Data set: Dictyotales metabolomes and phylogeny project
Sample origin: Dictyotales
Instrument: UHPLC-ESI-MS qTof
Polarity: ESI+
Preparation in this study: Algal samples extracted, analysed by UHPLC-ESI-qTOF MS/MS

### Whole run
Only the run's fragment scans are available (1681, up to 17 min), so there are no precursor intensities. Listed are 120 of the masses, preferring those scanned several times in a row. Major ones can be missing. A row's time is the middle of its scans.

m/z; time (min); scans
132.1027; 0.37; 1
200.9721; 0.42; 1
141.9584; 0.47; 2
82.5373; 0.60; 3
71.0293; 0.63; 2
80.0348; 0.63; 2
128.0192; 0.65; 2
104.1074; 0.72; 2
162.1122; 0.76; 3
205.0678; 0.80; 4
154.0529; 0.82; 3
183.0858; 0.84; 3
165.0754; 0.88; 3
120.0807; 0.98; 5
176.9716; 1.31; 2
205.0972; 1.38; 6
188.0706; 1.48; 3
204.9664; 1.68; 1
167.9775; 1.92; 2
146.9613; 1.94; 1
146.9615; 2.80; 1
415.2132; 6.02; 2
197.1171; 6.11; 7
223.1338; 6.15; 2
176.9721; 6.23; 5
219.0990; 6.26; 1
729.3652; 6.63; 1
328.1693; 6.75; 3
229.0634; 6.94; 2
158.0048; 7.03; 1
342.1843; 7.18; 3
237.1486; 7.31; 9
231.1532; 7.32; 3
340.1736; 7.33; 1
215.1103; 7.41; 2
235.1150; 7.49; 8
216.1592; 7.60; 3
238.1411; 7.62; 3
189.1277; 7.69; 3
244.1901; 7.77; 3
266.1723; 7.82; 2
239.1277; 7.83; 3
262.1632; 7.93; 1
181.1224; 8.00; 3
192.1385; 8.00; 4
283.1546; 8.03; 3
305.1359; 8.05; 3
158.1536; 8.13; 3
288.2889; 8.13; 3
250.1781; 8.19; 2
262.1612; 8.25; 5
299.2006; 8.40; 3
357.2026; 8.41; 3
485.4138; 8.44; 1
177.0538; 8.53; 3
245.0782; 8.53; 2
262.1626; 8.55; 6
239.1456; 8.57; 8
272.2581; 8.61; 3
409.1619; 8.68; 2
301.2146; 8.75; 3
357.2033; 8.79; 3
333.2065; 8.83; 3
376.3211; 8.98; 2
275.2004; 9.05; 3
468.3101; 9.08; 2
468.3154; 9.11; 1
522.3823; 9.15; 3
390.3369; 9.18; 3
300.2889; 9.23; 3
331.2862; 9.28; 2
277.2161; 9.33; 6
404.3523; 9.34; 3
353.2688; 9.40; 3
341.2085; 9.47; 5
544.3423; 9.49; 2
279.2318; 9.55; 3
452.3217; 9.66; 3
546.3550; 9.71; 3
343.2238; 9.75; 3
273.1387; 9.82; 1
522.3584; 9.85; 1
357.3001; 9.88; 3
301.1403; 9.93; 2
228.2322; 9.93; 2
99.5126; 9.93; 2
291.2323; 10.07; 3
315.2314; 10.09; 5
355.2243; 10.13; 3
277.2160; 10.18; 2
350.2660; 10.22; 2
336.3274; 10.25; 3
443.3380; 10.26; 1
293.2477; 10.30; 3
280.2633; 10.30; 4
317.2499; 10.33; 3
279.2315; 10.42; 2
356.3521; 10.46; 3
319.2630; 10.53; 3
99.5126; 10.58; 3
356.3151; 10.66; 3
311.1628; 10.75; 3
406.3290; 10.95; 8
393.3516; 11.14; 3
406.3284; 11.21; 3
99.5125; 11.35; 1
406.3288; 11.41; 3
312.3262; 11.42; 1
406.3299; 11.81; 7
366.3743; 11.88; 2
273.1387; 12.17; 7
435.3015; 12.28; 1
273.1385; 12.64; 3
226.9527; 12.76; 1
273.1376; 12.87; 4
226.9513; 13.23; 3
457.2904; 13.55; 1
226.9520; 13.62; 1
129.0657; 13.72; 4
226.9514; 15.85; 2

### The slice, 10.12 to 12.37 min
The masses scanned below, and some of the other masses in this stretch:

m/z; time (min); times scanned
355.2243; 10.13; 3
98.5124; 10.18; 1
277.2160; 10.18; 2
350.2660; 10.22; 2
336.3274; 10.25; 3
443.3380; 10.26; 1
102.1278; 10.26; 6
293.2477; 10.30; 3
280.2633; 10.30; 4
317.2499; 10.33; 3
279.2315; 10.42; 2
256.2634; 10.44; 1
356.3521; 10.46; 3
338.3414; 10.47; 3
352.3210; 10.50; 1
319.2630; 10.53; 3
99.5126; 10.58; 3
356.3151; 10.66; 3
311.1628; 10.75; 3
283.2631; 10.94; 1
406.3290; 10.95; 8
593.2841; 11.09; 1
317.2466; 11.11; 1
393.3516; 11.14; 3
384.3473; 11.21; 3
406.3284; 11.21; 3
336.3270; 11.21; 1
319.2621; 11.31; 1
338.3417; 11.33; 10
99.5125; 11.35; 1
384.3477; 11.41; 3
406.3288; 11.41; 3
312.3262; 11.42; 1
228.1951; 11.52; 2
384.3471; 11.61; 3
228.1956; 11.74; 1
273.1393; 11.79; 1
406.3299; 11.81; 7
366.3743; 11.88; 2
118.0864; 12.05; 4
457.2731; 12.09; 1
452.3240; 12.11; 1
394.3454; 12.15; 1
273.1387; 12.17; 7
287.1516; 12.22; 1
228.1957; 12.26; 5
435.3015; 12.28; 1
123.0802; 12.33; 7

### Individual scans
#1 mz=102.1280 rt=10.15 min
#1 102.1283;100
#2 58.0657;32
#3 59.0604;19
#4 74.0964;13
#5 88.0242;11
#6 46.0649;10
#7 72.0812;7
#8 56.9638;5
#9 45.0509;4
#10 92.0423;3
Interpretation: [M+H]+ of C6H15N; best candidate, uncertain: Triethylamine, CCN(CC)CC. Confidence 0.64. Likely class: Organonitrogen compounds.
Fragment ions:
- 102.1283 precursor
- 74.0964 C4H12N+ loss of C2H4
- 72.0812 C4H10N+ loss of C2H6
- 58.0657 C3H8N+ loss of C3H8
- 46.0649 C2H8N+ loss of C4H8
Candidates for C6H15N [M+H]+, with the chance of each:
- Triethylamine, CCN(CC)CC, p=0.64
- not listed, p=0.36

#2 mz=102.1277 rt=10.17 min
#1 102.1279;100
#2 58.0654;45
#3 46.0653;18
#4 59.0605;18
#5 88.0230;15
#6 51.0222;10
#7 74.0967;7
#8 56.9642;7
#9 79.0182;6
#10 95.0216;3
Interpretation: [M+H]+ of C6H15N; best candidate, uncertain: Triethylamine, CCN(CC)CC. Confidence 0.64. Likely class: Organonitrogen compounds.
Fragment ions:
- 102.1279 precursor
- 74.0967 C4H12N+ loss of C2H4
- 58.0654 C3H8N+ loss of C3H8
- 46.0653 C2H8N+ loss of C4H8
Candidates for C6H15N [M+H]+, with the chance of each:
- Triethylamine, CCN(CC)CC, p=0.64
- not listed, p=0.36

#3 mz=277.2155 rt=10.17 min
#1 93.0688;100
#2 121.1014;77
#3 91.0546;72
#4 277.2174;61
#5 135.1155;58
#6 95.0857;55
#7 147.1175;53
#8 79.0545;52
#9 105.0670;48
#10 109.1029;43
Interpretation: The ion is C18H29O2+.

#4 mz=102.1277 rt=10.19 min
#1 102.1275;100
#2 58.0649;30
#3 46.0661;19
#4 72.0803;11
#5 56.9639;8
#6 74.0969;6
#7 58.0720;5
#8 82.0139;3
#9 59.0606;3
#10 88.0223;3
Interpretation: [M+H]+ of C6H15N; best candidate, uncertain: Triethylamine, CCN(CC)CC. Confidence 0.63. Likely class: Organonitrogen compounds.
Fragment ions:
- 102.1275 precursor
- 74.0969 C4H12N+ loss of C2H4
- 72.0803 C4H10N+ loss of C2H6
- 58.0649 C3H8N+ loss of C3H8
- 46.0661 C2H8N+ loss of C4H8
Candidates for C6H15N [M+H]+, with the chance of each:
- Triethylamine, CCN(CC)CC, p=0.63
- not listed, p=0.37

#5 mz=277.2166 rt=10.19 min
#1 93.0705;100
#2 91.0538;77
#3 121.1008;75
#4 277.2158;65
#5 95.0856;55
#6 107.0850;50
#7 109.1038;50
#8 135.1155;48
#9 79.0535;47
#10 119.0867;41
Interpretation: The ion is C18H29O2+.

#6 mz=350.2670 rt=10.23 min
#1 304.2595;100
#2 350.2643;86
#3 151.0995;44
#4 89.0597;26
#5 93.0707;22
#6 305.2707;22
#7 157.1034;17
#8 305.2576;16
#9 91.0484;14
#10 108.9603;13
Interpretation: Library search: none. No confident formula. Low-mass fragments fit 93.0707 C7H9+, 89.0597 C4H9O2+. Often a marker: 89.0597 (polyethylene glycol unit); isomers are possible.

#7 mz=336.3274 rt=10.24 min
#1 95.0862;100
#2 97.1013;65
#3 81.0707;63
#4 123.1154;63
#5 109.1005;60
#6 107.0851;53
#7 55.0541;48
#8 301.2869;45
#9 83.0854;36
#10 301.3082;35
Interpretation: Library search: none. No confident formula. Low-mass fragments fit 107.0851 C8H11+, 97.1013 C7H13+, 95.0862 C7H11+, 83.0854 C6H11+, 55.0541 C4H7+.

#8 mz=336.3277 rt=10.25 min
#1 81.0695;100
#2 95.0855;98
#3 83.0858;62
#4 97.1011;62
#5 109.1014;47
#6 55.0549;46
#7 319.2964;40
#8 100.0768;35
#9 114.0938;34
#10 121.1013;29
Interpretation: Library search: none. No confident formula. Low-mass fragments fit 121.1013 C9H13+, 109.1014 C8H13+, 97.1011 C7H13+, 95.0855 C7H11+, 83.0858 C6H11+, 81.0695 C6H9+, 55.0549 C4H7+.

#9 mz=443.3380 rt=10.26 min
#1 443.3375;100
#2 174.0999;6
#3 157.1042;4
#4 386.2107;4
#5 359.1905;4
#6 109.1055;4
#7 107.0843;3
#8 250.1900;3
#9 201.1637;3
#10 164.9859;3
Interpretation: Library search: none. No confident formula.

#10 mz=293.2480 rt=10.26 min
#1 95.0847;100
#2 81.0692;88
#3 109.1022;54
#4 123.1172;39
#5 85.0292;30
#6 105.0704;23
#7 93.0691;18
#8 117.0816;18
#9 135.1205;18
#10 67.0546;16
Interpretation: Ion C19H33O2+, likely [M+H]+ of C19H32O2; structure open. Confidence 0.86. Likely class: Fatty Acyls. This scan alone may not settle the call.
Fragment ions:
- 123.1172 C9H15+
- 109.1022 C8H13+
- 105.0704 C8H9+
- 95.0847 C7H11+
- 93.0691 C7H9+
- 85.0292 C4H5O2+
- 81.0692 C6H9+
- 67.0546 C5H7+

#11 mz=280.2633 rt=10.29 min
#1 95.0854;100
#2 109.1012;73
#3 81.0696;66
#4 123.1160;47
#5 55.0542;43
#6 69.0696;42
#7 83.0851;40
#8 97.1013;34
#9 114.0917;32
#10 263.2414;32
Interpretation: A weak lead: FA 18:2 amide, C18H33NO, [M+H]+. Confidence 0.66.
Fragment ions:
- 114.0917 C6H12NO+
- 109.1012 C8H13+
- 97.1013 C7H13+
- 95.0854 C7H11+
- 83.0851 C6H11+
- 81.0696 C6H9+
- 69.0696 C5H9+
- 55.0542 C4H7+

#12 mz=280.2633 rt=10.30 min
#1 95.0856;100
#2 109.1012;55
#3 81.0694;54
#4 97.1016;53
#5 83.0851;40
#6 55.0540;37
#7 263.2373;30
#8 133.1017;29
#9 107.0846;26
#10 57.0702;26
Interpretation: A weak lead: FA 18:2 amide, C18H33NO, [M+H]+. Confidence 0.65.
Fragment ions:
- 263.2373 C18H31O+ loss of NH3
- 133.1017 C10H13+
- 109.1012 C8H13+
- 97.1016 C7H13+
- 95.0856 C7H11+
- 83.0851 C6H11+
- 81.0694 C6H9+
- 57.0702 C4H9+
- 55.0540 C4H7+

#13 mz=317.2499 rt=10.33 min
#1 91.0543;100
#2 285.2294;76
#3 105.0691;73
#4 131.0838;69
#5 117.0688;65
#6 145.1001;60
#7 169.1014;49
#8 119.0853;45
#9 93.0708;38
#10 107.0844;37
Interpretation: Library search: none. No confident formula. Low-mass fragments fit 91.0543 C7H7+. Often a marker: 91.0543 (benzyl or tropylium); isomers are possible.

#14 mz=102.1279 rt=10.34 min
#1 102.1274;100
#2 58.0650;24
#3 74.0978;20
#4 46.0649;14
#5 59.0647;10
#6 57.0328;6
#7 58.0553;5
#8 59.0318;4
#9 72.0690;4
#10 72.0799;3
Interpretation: The ion is C6H16N+. This scan alone may not settle the call.

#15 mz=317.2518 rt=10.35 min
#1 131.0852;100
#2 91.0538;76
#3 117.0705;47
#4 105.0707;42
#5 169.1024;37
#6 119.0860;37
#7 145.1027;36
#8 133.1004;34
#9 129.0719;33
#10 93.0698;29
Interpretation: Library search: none. No confident formula. Low-mass fragments fit 117.0705 C9H9+, 105.0707 C8H9+, 93.0698 C7H9+, 91.0538 C7H7+. Often a marker: 91.0538 (benzyl or tropylium); isomers are possible.

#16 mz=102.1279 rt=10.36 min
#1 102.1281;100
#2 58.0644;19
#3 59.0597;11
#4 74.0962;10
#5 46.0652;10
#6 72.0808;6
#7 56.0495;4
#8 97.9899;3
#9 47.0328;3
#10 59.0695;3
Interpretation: [M+H]+ of C6H15N; best candidate, uncertain: Triethylamine, CCN(CC)CC. Confidence 0.63. Likely class: Organonitrogen compounds. This scan alone may not settle the call.
Fragment ions:
- 102.1281 precursor
- 74.0962 C4H12N+ loss of C2H4
- 72.0808 C4H10N+ loss of C2H6
- 58.0644 C3H8N+ loss of C3H8
- 46.0652 C2H8N+ loss of C4H8
Candidates for C6H15N [M+H]+, with the chance of each:
- Triethylamine, CCN(CC)CC, p=0.63
- not listed, p=0.37

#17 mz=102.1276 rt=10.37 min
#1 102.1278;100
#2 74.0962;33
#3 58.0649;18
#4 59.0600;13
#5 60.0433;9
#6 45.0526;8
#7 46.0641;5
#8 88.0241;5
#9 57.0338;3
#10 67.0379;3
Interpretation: [M+H]+ of C6H15N, probably Triethylamine, CCN(CC)CC. Confidence 0.75. Likely class: Organonitrogen compounds. This scan alone may not settle the call.
Fragment ions:
- 102.1278 precursor
- 74.0962 C4H12N+ loss of C2H4
- 58.0649 C3H8N+ loss of C3H8
Candidates for C6H15N [M+H]+, with the chance of each:
- Triethylamine, CCN(CC)CC, p=0.75
- hexylamine, CCCCCCN, p=0.03
- not listed, p=0.22

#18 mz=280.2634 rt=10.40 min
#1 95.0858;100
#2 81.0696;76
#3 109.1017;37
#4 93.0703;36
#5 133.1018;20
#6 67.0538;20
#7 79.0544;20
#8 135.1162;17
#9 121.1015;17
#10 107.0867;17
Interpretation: A weak lead: FA 18:2 amide, C18H33NO, [M+H]+. Confidence 0.69.
Fragment ions:
- 135.1162 C10H15+
- 133.1018 C10H13+
- 121.1015 C9H13+
- 109.1017 C8H13+
- 95.0858 C7H11+
- 93.0703 C7H9+
- 81.0696 C6H9+
- 79.0544 C6H7+
- 67.0538 C5H7+

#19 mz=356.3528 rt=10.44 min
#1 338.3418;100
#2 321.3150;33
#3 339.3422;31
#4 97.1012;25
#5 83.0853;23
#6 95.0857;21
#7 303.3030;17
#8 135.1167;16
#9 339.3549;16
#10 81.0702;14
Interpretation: Ion C22H46NO2+, likely [M+H]+ of C22H45NO2; structure open. Confidence 0.87. Likely class: Fatty Acyls.
Fragment ions:
- 338.3418 C22H44NO+ loss of H2O
- 321.3150 C22H41O+ loss of H2O + NH3
- 135.1167 C10H15+
- 97.1012 C7H13+
- 95.0857 C7H11+
- 83.0853 C6H11+
- 81.0702 C6H9+

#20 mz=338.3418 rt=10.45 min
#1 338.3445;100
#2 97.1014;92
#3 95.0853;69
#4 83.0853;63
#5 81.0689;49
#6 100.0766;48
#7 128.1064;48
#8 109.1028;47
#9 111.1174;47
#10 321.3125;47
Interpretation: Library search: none. Candidate ion formulas, none certain: C22H44NO+, score 0.75. If right, neutral C22H43NO, [M+H]+. If C22H44NO+: fragment formulas: 128.1064 C7H14NO+, 111.1174 C8H15+, 100.0766 C5H10NO+, 97.1014 C7H13+, 95.0853 C7H11+, 83.0853 C6H11+.

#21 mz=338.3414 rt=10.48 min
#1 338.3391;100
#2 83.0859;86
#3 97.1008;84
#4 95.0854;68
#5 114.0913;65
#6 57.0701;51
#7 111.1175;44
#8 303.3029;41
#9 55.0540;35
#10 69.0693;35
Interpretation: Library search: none. Candidate ion formulas, none certain: C22H44NO+, score 0.87. If right, neutral C22H43NO, [M+H]+. If C22H44NO+: fragments: 114.0913 C6H12NO+, 111.1175 C8H15+, 97.1008 C7H13+, 95.0854 C7H11+, 83.0859 C6H11+, 69.0693 C5H9+, 57.0701 C4H9+, 55.0540 C4H7+.

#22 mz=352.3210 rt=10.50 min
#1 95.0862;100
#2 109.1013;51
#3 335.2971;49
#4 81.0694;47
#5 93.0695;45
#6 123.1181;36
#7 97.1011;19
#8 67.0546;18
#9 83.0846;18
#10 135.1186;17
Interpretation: The ion is C22H42NO2+. This scan alone may not settle the call.

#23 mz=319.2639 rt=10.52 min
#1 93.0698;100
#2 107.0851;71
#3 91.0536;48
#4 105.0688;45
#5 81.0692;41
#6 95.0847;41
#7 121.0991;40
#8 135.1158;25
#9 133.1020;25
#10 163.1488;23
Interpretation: The ion is C21H35O2+. This scan alone may not settle the call. Confidence 0.96.
Fragment ions:
- 163.1488 C12H19+
- 133.1020 C10H13+
- 107.0851 C8H11+
- 95.0847 C7H11+
- 93.0698 C7H9+
- 91.0536 C7H7+
- 81.0692 C6H9+
Candidates for C21H34O2 [M+H]+, with the chance of each:
- 5alpha-pregnan-20beta-ol-3-one, CC(O)C1CCC2C3CCC4CC(=O)CCC4(C)C3CCC12C, p=0.19
- Methasterone, CC1CC2(C)C(CCC3C2CCC2(C)C3CCC2(C)O)CC1=O, p=0.09
- CC1CC(=O)CC2CCC3C(CCC4(C)C3CCC4(C)O)C12C, p=0.06
- not listed, p=0.66

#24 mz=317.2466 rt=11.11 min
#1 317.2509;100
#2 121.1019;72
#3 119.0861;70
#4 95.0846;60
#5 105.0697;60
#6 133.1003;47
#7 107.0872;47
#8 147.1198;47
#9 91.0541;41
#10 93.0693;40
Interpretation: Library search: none. No confident formula. Low-mass fragments fit 121.1019 C9H13+, 119.0861 C9H11+, 105.0697 C8H9+, 91.0541 C7H7+. Often a marker: 91.0541 (benzyl or tropylium); isomers are possible.

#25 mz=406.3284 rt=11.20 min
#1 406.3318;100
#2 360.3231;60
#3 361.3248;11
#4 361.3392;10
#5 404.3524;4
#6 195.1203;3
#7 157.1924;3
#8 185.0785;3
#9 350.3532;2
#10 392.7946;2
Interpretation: Ion C23H45NNaO3+, likely [M+Na]+ of C23H45NO3; structure open. Another ion of the same compound would help confirm this. Confidence 0.92.
Fragment ions:
- 406.3318 precursor
- 360.3231 C22H43NNaO+ loss of CH2O2

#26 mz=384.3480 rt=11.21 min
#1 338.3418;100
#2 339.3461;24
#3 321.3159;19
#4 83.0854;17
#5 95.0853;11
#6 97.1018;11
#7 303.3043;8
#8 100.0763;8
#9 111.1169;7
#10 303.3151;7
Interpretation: Ion C23H46NO3+, likely [M+H]+ of C23H45NO3; structure open. Confidence 0.97.
Fragment ions:
- 338.3418 C22H44NO+ loss of CH2O2
- 321.3159 C22H41O+ loss of CH5NO2
- 303.3043 C22H39+
- 111.1169 C8H15+
- 100.0763 C5H10NO+
- 97.1018 C7H13+
- 95.0853 C7H11+
- 83.0854 C6H11+

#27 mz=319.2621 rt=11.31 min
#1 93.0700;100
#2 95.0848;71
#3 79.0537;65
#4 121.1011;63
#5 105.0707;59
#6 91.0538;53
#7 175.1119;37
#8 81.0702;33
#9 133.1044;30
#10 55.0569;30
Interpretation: The ion is C21H35O2+.

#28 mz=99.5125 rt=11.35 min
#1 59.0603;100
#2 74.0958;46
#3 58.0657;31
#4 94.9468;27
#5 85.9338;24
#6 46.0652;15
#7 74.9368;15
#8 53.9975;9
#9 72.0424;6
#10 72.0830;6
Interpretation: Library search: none. No confident formula.

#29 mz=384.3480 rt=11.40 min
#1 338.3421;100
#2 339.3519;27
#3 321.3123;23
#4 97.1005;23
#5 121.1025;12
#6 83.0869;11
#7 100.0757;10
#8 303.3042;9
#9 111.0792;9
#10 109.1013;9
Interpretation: Ion C23H46NO3+, likely [M+H]+ of C23H45NO3; structure open. Confidence 0.96.
Fragment ions:
- 338.3421 C22H44NO+ loss of CH2O2
- 303.3042 C22H39+
- 109.1013 C8H13+
- 100.0757 C5H10NO+
- 97.1005 C7H13+

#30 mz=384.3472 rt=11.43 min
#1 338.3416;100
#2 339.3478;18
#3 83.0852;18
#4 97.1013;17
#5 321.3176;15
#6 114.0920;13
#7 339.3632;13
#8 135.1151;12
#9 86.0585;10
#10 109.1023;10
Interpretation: Ion C23H46NO3+, likely [M+H]+ of C23H45NO3; structure open. Confidence 0.77.
Fragment ions:
- 338.3416 C22H44NO+ loss of CH2O2
- 114.0920 C6H12NO+
- 109.1023 C8H13+
- 97.1013 C7H13+
- 83.0852 C6H11+

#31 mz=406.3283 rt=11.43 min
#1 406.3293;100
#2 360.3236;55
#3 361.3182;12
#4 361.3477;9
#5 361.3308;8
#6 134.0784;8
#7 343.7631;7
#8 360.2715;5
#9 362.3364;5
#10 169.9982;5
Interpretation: The ion is C23H45NNaO3+. Another ion of the same compound would help confirm this. Confidence 0.96.
Fragment ions:
- 406.3293 precursor
- 360.3236 C22H43NNaO+ loss of CH2O2

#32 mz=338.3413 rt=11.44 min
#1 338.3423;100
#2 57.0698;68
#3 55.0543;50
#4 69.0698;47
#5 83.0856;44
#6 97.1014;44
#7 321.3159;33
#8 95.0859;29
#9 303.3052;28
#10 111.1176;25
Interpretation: FA 22:1 amide, C22H43NO, [M+H]+ (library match). Double-bond position and branching are not determined. Belongs to fatty acid amide.
Fragment ions:
- 338.3423 precursor
- 321.3159 C22H41O+ loss of NH3
- 303.3052 C22H39+ loss of H2O + NH3
- 111.1176 C8H15+
- 97.1014 C7H13+
- 95.0859 C7H11+
- 83.0856 C6H11+
- 69.0698 C5H9+
- 57.0698 C4H9+
- 55.0543 C4H7+

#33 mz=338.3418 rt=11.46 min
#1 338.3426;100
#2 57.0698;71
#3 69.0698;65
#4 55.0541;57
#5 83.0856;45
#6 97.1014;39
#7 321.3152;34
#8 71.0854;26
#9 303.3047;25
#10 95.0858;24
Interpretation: C22H43NO, seen as [M+H]+: FA 22:1 amide. Class: fatty acid amide.
Fragment ions:
- 338.3426 precursor
- 321.3152 C22H41O+ loss of NH3
- 303.3047 C22H39+ loss of H2O + NH3
- 97.1014 C7H13+
- 95.0858 C7H11+
- 83.0856 C6H11+
- 71.0854 C5H11+
- 69.0698 C5H9+
- 57.0698 C4H9+
- 55.0541 C4H7+

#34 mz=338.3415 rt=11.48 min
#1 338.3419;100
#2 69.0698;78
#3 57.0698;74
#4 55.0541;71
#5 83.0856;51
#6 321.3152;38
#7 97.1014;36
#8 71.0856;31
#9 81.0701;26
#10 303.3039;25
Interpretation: The ion is C22H44NO+. Confidence 1.00. Likely class: Fatty Acyls.
Fragment ions:
- 338.3419 precursor
- 321.3152 C22H41O+ loss of NH3
- 303.3039 C22H39+ loss of H2O + NH3
- 97.1014 C7H13+
- 83.0856 C6H11+
- 81.0701 C6H9+
- 71.0856 C5H11+
- 69.0698 C5H9+
- 57.0698 C4H9+
- 55.0541 C4H7+

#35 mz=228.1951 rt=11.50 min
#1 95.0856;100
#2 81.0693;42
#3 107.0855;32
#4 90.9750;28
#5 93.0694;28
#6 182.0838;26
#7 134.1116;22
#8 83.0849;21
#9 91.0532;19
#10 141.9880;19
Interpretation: The ion is C13H26NO2+. Confidence 0.95.
Fragment ions:
- 107.0855 C8H11+
- 95.0856 C7H11+
- 93.0694 C7H9+
- 83.0849 C6H11+
- 81.0693 C6H9+

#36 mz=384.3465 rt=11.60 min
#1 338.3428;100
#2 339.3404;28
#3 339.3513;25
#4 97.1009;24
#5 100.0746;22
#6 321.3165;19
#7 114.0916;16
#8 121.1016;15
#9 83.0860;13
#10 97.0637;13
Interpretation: The ion is C23H46NO3+. Confidence 0.99.
Fragment ions:
- 338.3428 C22H44NO+ loss of CH2O2
- 321.3165 C22H41O+ loss of CH5NO2
- 121.1016 C9H13+
- 114.0916 C6H12NO+
- 97.1009 C7H13+
- 83.0860 C6H11+

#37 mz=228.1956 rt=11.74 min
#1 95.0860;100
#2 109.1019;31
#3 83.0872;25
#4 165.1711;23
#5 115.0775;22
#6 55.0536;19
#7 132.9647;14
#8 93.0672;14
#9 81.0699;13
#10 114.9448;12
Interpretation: The ion is C13H26NO2+. Confidence 0.96.
Fragment ions:
- 109.1019 C8H13+
- 95.0860 C7H11+
- 81.0699 C6H9+
- 55.0536 C4H7+

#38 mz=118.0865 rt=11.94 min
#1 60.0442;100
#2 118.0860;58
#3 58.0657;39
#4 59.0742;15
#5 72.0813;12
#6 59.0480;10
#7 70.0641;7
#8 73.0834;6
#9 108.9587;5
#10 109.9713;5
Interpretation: The ion is C5H12NO2+. Confidence 1.00.
Fragment ions:
- 118.0860 precursor
- 72.0813 C4H10N+ loss of CH2O2
- 60.0442 C2H6NO+ loss of C3H6O
- 58.0657 C3H8N+ loss of C2H4O2

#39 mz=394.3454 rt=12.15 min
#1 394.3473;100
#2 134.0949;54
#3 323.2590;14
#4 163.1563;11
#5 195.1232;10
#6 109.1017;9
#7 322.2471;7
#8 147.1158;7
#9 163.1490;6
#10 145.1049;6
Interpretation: Ion formula probably C28H44N+.

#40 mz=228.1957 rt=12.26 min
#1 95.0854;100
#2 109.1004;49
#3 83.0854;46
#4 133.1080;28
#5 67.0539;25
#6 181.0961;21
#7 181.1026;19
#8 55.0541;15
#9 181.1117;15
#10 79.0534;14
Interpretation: The ion is C13H26NO2+. Confidence 0.99.
Fragment ions:
- 109.1004 C8H13+
- 95.0854 C7H11+
- 83.0854 C6H11+
- 79.0534 C6H7+
- 67.0539 C5H7+
- 55.0541 C4H7+

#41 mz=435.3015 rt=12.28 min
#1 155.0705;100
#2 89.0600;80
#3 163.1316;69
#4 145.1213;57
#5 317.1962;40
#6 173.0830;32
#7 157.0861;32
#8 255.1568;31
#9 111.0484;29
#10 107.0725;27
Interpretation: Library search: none. No confident formula. Low-mass fragments fit 157.0861 C8H13O3+, 155.0705 C8H11O3+, 89.0600 C4H9O2+. Often a marker: 89.0600 (polyethylene glycol unit); isomers are possible.

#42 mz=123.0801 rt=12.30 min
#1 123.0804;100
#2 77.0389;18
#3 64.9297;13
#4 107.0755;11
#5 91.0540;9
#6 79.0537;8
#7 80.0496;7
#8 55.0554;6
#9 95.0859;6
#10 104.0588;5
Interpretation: The ion is C8H11O+. Confidence 0.96.
Fragment ions:
- 123.0804 precursor
- 95.0859 C7H11+ loss of CO
- 91.0540 C7H7+ loss of CH4O
- 79.0537 C6H7+ loss of C2H4O
- 77.0389 C6H5+ loss of C2H6O

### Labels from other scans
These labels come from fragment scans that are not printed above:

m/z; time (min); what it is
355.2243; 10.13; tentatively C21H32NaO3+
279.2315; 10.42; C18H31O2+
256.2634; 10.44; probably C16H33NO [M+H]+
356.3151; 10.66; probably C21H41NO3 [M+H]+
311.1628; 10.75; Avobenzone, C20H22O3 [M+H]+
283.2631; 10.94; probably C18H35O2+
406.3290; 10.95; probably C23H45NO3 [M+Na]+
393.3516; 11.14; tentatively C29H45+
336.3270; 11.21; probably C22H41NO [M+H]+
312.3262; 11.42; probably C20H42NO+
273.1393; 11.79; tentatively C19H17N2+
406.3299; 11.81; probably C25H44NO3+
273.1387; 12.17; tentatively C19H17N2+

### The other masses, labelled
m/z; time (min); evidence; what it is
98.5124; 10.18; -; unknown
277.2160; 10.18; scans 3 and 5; probably C18H29O2+
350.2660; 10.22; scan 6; unknown
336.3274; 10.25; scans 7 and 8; unknown
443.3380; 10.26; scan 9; unknown
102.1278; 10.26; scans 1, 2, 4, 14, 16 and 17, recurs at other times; likely Triethylamine, C6H15N [M+H]+, usually a lab contaminant (perhaps background, or a peak's tail)
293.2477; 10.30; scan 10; probably C19H32O2 [M+H]+
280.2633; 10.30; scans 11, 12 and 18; tentatively FA 18:2 amide, C18H33NO [M+H]+
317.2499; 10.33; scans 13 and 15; unknown
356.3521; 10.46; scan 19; probably C22H45NO2 [M+H]+
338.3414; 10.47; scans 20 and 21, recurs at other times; unknown (perhaps background, or a peak's tail)
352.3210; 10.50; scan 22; probably C22H42NO2+
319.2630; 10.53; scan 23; probably C21H35O2+
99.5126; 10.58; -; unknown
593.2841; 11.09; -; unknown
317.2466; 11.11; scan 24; unknown
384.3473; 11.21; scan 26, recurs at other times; probably C23H45NO3 [M+H]+ (perhaps background, or a peak's tail)
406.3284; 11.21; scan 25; probably C23H45NO3 [M+Na]+
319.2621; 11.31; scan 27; probably C21H35O2+
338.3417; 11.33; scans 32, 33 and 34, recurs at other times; putatively FA 22:1 amide, C22H43NO [M+H]+, usually a lab contaminant (perhaps background, or a peak's tail)
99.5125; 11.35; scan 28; unknown
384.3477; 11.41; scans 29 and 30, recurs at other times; probably C23H45NO3 [M+H]+ (perhaps background, or a peak's tail)
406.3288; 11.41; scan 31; probably C23H45NNaO3+
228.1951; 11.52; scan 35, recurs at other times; C13H26NO2+ (perhaps background, or a peak's tail)
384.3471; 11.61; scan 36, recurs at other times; C23H46NO3+ (perhaps background, or a peak's tail)
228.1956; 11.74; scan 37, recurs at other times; C13H26NO2+ (perhaps background, or a peak's tail)
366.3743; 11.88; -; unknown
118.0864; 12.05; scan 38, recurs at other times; C5H12NO2+ (perhaps background, or a peak's tail)
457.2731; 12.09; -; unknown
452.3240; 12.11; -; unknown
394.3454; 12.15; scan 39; tentatively C28H44N+
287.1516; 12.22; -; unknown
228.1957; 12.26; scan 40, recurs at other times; C13H26NO2+ (perhaps background, or a peak's tail)
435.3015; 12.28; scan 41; unknown
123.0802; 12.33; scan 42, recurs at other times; C8H11O+ (perhaps background, or a peak's tail)